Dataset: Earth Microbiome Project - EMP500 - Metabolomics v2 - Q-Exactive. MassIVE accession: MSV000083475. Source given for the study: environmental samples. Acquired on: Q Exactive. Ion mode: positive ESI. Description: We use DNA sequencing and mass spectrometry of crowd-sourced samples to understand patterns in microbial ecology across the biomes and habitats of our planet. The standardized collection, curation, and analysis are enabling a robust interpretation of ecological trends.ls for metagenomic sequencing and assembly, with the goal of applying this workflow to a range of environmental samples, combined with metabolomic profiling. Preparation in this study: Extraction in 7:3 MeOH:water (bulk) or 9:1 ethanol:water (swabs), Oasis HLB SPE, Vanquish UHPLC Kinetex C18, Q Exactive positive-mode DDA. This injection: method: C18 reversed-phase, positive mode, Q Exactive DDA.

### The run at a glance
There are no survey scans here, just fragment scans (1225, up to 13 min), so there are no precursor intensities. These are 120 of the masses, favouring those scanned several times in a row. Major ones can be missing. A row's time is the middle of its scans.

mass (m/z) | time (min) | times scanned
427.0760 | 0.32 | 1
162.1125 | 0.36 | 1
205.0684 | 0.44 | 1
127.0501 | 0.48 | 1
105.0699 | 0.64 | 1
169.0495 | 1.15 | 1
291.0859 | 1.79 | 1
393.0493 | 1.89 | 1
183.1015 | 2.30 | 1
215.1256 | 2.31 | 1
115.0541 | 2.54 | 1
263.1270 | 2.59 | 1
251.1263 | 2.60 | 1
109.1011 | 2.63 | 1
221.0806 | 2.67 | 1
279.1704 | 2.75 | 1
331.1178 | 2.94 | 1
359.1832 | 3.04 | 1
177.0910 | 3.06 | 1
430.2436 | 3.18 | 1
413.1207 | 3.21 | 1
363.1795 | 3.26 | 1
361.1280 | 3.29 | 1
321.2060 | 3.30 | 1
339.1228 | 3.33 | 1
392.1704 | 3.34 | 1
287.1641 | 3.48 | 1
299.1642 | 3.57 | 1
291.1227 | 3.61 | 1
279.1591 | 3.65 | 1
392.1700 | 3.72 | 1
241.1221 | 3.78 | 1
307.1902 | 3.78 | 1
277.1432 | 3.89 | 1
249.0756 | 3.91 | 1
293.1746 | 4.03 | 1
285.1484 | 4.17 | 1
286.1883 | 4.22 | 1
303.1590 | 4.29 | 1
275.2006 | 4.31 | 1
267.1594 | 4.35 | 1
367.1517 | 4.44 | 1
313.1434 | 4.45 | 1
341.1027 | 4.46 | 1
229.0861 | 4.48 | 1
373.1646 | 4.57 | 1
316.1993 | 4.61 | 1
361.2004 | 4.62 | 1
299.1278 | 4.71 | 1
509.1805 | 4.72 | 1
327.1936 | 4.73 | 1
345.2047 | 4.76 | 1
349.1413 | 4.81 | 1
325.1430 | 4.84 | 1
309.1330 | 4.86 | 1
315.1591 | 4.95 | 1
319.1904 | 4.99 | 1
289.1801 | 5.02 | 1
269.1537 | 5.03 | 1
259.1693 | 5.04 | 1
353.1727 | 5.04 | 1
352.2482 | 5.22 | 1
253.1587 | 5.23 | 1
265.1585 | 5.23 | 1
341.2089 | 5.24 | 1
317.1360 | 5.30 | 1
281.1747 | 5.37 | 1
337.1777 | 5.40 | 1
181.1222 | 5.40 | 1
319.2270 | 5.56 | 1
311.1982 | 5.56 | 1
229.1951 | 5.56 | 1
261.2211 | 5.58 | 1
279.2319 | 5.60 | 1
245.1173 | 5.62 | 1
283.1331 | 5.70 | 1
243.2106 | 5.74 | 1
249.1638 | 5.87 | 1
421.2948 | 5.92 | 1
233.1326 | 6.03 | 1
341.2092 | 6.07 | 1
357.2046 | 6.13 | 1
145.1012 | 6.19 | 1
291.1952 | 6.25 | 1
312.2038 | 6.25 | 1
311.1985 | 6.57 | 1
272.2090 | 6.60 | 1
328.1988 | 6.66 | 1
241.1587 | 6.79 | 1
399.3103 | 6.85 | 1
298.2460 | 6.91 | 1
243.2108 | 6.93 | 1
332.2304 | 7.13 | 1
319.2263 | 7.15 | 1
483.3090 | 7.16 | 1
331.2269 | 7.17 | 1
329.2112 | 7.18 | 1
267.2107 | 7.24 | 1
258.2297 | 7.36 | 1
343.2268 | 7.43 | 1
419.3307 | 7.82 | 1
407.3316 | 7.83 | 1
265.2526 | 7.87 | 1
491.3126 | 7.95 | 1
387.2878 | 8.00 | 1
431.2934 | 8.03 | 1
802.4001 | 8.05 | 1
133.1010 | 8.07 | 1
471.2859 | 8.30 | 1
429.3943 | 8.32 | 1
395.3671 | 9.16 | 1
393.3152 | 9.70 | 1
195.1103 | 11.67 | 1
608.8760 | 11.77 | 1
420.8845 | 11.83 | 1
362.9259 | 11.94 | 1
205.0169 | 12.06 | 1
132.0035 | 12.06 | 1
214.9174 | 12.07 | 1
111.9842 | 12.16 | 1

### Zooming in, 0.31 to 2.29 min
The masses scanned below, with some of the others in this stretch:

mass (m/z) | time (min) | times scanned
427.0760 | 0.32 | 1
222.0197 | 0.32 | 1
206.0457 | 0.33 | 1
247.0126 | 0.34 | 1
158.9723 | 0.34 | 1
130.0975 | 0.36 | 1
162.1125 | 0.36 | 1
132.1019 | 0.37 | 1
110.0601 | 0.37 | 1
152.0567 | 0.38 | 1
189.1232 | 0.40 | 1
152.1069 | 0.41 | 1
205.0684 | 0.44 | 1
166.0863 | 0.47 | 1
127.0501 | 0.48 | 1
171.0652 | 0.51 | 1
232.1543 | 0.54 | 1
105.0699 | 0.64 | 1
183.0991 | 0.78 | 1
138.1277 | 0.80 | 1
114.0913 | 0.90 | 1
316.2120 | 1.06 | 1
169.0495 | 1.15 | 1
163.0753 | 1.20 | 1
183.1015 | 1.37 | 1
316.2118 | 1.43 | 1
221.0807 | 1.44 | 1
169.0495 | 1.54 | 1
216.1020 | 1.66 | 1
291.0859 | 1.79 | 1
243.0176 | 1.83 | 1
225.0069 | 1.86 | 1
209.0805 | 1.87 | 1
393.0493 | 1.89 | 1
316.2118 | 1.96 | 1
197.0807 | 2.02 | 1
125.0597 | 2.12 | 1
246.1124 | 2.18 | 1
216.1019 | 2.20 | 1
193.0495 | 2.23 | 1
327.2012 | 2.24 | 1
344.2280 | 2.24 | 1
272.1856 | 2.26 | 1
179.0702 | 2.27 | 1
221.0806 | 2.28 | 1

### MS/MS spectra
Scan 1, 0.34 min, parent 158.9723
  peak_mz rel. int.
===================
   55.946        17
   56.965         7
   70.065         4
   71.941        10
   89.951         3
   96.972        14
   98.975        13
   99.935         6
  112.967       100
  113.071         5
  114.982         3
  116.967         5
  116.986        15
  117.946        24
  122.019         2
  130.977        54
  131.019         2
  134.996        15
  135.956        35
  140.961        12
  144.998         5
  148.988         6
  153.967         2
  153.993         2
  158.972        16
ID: Reads as inorganic or metal-containing ion.

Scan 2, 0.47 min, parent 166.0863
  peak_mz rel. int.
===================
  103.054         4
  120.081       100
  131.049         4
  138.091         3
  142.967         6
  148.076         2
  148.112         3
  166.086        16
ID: Ion formula C9H12NO2+; adduct and structure open.
Annotated peaks: 166.086 precursor; 120.081 C8H10N+

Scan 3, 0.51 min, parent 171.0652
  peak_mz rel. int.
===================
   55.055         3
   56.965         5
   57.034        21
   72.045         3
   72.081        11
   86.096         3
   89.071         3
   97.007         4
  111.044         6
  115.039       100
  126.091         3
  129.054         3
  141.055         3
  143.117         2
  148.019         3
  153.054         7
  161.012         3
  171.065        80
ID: Ion C8H11O4+, likely [M+H]+ of C8H10O4; structure open.
Annotated peaks: 171.065 precursor; 153.054 C8H9O3+; 115.039 C5H7O3+; 111.044 C6H7O2+; 57.034 C3H5O+

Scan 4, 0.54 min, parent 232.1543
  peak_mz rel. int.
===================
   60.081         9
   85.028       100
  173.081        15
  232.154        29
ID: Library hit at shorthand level: CAR 4:0 | C11H22NO4 | [M]+.
Annotated peaks: 232.154 precursor; 173.081 C8H13O4+; 85.028 C4H5O2+; 60.081 C3H10N+

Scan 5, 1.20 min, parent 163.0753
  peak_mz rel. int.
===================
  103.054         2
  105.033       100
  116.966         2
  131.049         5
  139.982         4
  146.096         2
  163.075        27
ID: Ion formula C10H11O2+; adduct and structure open.
Annotated peaks: 163.075 precursor; 131.049 C9H7O+; 105.033 C7H5O+

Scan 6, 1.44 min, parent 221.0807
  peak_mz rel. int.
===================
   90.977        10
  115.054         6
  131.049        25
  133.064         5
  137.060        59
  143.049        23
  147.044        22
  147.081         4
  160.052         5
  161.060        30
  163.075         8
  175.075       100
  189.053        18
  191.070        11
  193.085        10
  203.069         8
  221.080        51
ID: Ion formula C12H13O4+; adduct and structure open.
Annotated peaks: 221.080 precursor; 193.085 C11H13O3+; 191.070 C11H11O3+; 175.075 C11H11O2+; 163.075 C10H11O2+; 161.060 C10H9O2+; 147.081 C10H11O+; 147.044 C9H7O2+; 143.049 C10H7O+; 137.060 C8H9O2+; 133.064 C9H9O+; 131.049 C9H7O+; 115.054 C9H7+

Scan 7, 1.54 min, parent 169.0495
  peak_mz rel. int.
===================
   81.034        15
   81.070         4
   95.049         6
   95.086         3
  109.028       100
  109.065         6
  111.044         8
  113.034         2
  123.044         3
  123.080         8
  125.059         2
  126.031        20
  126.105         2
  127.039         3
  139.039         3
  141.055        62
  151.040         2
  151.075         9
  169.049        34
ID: Ion C8H9O4+, likely [M+H]+ of C8H8O4; structure open.
Annotated peaks: 169.049 precursor; 141.055 C7H9O3+; 126.031 C6H6O3+•; 111.044 C6H7O2+; 109.028 C6H5O2+; 95.049 C6H7O+; 81.034 C5H5O+

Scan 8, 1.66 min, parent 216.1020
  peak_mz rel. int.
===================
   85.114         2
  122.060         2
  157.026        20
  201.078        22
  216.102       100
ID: Ion C13H14NO2+, likely [M+H]+ of C13H13NO2; structure open.
Annotated peaks: 216.102 precursor; 201.078 C12H11NO2+•; 122.060 C7H8NO+
Ranked candidates for C13H13NO2 [M+H]+: 6-dimethylamino-2-naphthoic acid, CN(C)c1ccc2cc(C(=O)O)ccc2c1 14%; other 86%

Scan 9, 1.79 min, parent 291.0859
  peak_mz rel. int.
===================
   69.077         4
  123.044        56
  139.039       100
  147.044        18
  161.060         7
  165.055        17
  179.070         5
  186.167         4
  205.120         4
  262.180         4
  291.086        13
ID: Putatively epicatechin (C15H14O6, [M+H]+): c1c(O)cc(O)c2c1OC(c1ccc(O)c(O)c1)C(O)C2.
Annotated peaks: 291.086 precursor; 165.055 C9H9O3+; 161.060 C10H9O2+; 147.044 C9H7O2+; 139.039 C7H7O3+; 123.044 C7H7O2+

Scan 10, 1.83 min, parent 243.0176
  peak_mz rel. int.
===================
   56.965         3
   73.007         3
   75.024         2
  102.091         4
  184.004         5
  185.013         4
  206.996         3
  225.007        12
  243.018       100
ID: Neutral losses: H2O to 225.007, 2 H2O to 206.996.

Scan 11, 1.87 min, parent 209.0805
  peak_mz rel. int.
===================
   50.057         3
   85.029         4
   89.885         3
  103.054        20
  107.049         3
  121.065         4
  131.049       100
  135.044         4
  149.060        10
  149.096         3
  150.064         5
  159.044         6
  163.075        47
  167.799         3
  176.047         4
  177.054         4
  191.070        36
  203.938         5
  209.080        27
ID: Ion C11H13O4+, likely [M+H]+ of C11H12O4; structure open.
Annotated peaks: 209.080 precursor; 191.070 C11H11O3+; 163.075 C10H11O2+; 159.044 C10H7O2+; 149.060 C9H9O2+; 131.049 C9H7O+; 103.054 C8H7+; 85.029 C4H5O2+

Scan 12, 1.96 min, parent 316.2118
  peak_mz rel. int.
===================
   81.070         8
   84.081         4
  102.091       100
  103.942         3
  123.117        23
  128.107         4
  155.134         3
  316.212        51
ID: Ion C16H30NO5+, likely [M+H]+ of C16H29NO5; structure open. Class: Fatty Acyls.
Annotated peaks: 316.212 precursor; 128.107 C7H14NO+; 123.117 C9H15+; 102.091 C5H12NO+; 81.070 C6H9+
Ranked candidates for C16H29NO5 [M+H]+: COC(=O)CCC(=O)OCCN1C(C)(C)CC(O)CC1(C)C 11%; CC1(C)CC(OC(=O)CCCC(=O)O)CC(C)(C)N1CCO (in silico) 3%; COC(=O)CCC(=O)OC1CC(C)(C)N(CCO)C(C)(C)C1 (in silico) 3%; other 83%

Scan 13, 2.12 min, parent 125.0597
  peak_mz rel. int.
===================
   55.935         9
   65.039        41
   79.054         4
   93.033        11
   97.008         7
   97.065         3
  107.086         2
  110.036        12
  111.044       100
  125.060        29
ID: Ion formula C7H9O2+; adduct and structure open.
Annotated peaks: 125.060 precursor; 111.044 C6H7O2+; 110.036 C6H6O2+•; 93.033 C6H5O+; 65.039 C5H5+

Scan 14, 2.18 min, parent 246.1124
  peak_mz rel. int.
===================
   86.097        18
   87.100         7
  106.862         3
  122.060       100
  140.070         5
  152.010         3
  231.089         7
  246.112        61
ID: Ion formula C14H16NO3+; adduct and structure open.
Annotated peaks: 246.112 precursor; 140.070 C7H10NO2+; 122.060 C7H8NO+

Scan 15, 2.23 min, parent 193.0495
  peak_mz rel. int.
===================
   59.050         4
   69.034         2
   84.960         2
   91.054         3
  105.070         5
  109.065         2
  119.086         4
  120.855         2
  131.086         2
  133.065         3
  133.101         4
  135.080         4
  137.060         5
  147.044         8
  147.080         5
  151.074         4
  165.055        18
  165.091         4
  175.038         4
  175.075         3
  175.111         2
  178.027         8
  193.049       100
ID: Ion formula C10H9O4+; adduct and structure open.
Annotated peaks: 193.049 precursor; 178.027 C9H6O4+•; 175.038 C10H7O3+; 165.055 C9H9O3+; 147.044 C9H7O2+; 137.060 C8H9O2+; 109.065 C7H9O+; 105.070 C8H9+; 91.054 C7H7+; 69.034 C4H5O+
Ranked candidates for C10H8O4 [M+H]+: [2-hydroxy-5-(3-oxoprop-1-enyl)phenyl] formate, O=CC=Cc1ccc(O)c(OC=O)c1 16%; 3-(4,5-dimethylfuran-3-yl)furan-2,5-dione, Cc1occ(C2=CC(=O)OC2=O)c1C 7%; other 77%

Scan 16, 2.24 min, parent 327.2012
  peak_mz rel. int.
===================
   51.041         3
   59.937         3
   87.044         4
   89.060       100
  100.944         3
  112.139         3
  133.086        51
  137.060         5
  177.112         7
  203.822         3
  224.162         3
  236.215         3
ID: [M+H]+ of C14H30O8: heptaethylene glycol, OCCOCCOCCOCCOCCOCCOCCO.
Annotated peaks: 177.112 C8H17O4+ from *CCOCCOCCOCCO; 137.060 C8H9O2+; 89.060 C4H9O2+ from *CCOCCO; 87.044 C4H7O2+
Ranked candidates for C14H30O8 [M+H]+: heptaethylene glycol, OCCOCCOCCOCCOCCOCCOCCO 96%; other 4%

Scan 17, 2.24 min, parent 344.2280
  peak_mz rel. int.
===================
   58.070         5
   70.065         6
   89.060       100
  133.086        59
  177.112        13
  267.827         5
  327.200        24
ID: Appears at about the same time as scan 16, and the two masses fit one molecule, C14H30O8, as [M+H]+ there and [M+NH4]+ here. [M+NH4]+ of C14H30O8: heptaethylene glycol, OCCOCCOCCOCCOCCOCCOCCO. Class: Organooxygen compounds.
Annotated peaks: 327.200 C14H31O8+; 177.112 C8H17O4+ from *CCOCCOCCOCCO; 89.060 C4H9O2+ from *CCOCCO
Ranked candidates for C14H30O8 [M+NH4]+: heptaethylene glycol, OCCOCCOCCOCCOCCOCCOCCO 95%; other 5%

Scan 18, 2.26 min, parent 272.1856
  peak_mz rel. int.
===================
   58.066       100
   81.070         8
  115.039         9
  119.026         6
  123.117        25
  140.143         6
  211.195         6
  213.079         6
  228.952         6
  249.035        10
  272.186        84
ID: Ion C14H26NO4+, likely [M+H]+ of C14H25NO4; structure open.
Annotated peaks: 272.186 precursor; 140.143 C9H18N+; 123.117 C9H15+; 115.039 C5H7O3+; 81.070 C6H9+; 58.066 C3H8N+
Ranked candidates for C14H25NO4 [M+H]+: COC(=O)CCC(=O)OC1CC(C)(C)NC(C)(C)C1 25%; CC1(C)CC(OC(=O)CCCC(=O)O)CC(C)(C)N1 23%; CC(CC(=O)OC1CC(C)(C)NC(C)(C)C1)C(=O)O 4%; other 48%

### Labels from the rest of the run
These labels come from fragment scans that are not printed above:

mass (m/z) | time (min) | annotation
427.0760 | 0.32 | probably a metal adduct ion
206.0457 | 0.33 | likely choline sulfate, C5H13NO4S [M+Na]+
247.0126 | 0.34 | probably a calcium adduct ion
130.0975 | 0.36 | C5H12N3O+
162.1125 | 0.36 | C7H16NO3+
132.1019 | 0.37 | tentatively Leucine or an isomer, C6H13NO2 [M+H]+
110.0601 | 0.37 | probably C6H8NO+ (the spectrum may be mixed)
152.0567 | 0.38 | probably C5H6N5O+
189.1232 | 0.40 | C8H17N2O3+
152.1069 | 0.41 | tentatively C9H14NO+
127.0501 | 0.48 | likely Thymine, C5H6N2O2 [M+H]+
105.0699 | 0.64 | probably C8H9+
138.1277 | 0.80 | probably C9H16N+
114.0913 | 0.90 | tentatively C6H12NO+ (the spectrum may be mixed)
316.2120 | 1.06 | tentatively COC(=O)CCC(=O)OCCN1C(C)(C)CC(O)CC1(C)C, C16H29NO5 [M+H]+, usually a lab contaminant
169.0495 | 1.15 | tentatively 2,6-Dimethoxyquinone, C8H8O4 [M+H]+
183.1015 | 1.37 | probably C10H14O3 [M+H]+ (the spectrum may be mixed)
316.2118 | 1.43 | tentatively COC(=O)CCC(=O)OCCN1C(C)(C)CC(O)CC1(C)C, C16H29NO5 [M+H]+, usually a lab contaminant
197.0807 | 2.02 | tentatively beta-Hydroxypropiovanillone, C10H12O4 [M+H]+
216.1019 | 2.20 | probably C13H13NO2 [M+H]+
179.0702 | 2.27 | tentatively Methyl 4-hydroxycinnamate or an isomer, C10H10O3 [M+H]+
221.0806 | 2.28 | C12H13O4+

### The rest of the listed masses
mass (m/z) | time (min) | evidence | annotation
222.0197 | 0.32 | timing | probably [M+K]+ of the molecule that gives 206.0457 (likely choline sulfate)
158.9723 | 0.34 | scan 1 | probably an inorganic or metal-containing ion
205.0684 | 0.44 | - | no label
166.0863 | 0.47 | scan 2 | C9H12NO2+
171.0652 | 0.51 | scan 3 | probably C8H10O4 [M+H]+
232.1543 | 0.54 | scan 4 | putatively CAR 4:0, C11H22NO4 [M]+
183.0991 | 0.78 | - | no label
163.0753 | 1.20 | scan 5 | C10H11O2+
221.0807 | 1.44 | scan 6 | C12H13O4+
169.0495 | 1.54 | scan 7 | probably C8H8O4 [M+H]+
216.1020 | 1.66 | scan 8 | probably C13H13NO2 [M+H]+
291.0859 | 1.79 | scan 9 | putatively epicatechin, C15H14O6 [M+H]+
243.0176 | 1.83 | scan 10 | no label
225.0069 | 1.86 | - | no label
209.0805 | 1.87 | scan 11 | probably C11H12O4 [M+H]+
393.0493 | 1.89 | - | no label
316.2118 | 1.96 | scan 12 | probably C16H29NO5 [M+H]+
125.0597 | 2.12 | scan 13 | C7H9O2+
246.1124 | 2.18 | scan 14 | C14H16NO3+
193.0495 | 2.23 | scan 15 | C10H9O4+
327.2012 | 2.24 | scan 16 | heptaethylene glycol, C14H30O8 [M+H]+, usually a lab contaminant
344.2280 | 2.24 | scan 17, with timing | probably [M+NH4]+ of the molecule that gives 327.2012 (heptaethylene glycol), usually a lab contaminant
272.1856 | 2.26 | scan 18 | probably C14H25NO4 [M+H]+

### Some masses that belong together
- At 0.33 min, 2 masses probably come from one molecule, likely choline sulfate (C5H13NO4S): 206.0457 [M+Na]+ and 222.0197 [M+K]+.
- At 2.24 min, 2 masses probably come from one molecule, heptaethylene glycol (C14H30O8), usually a lab contaminant: 327.2012 [M+H]+ and 344.2280 [M+NH4]+.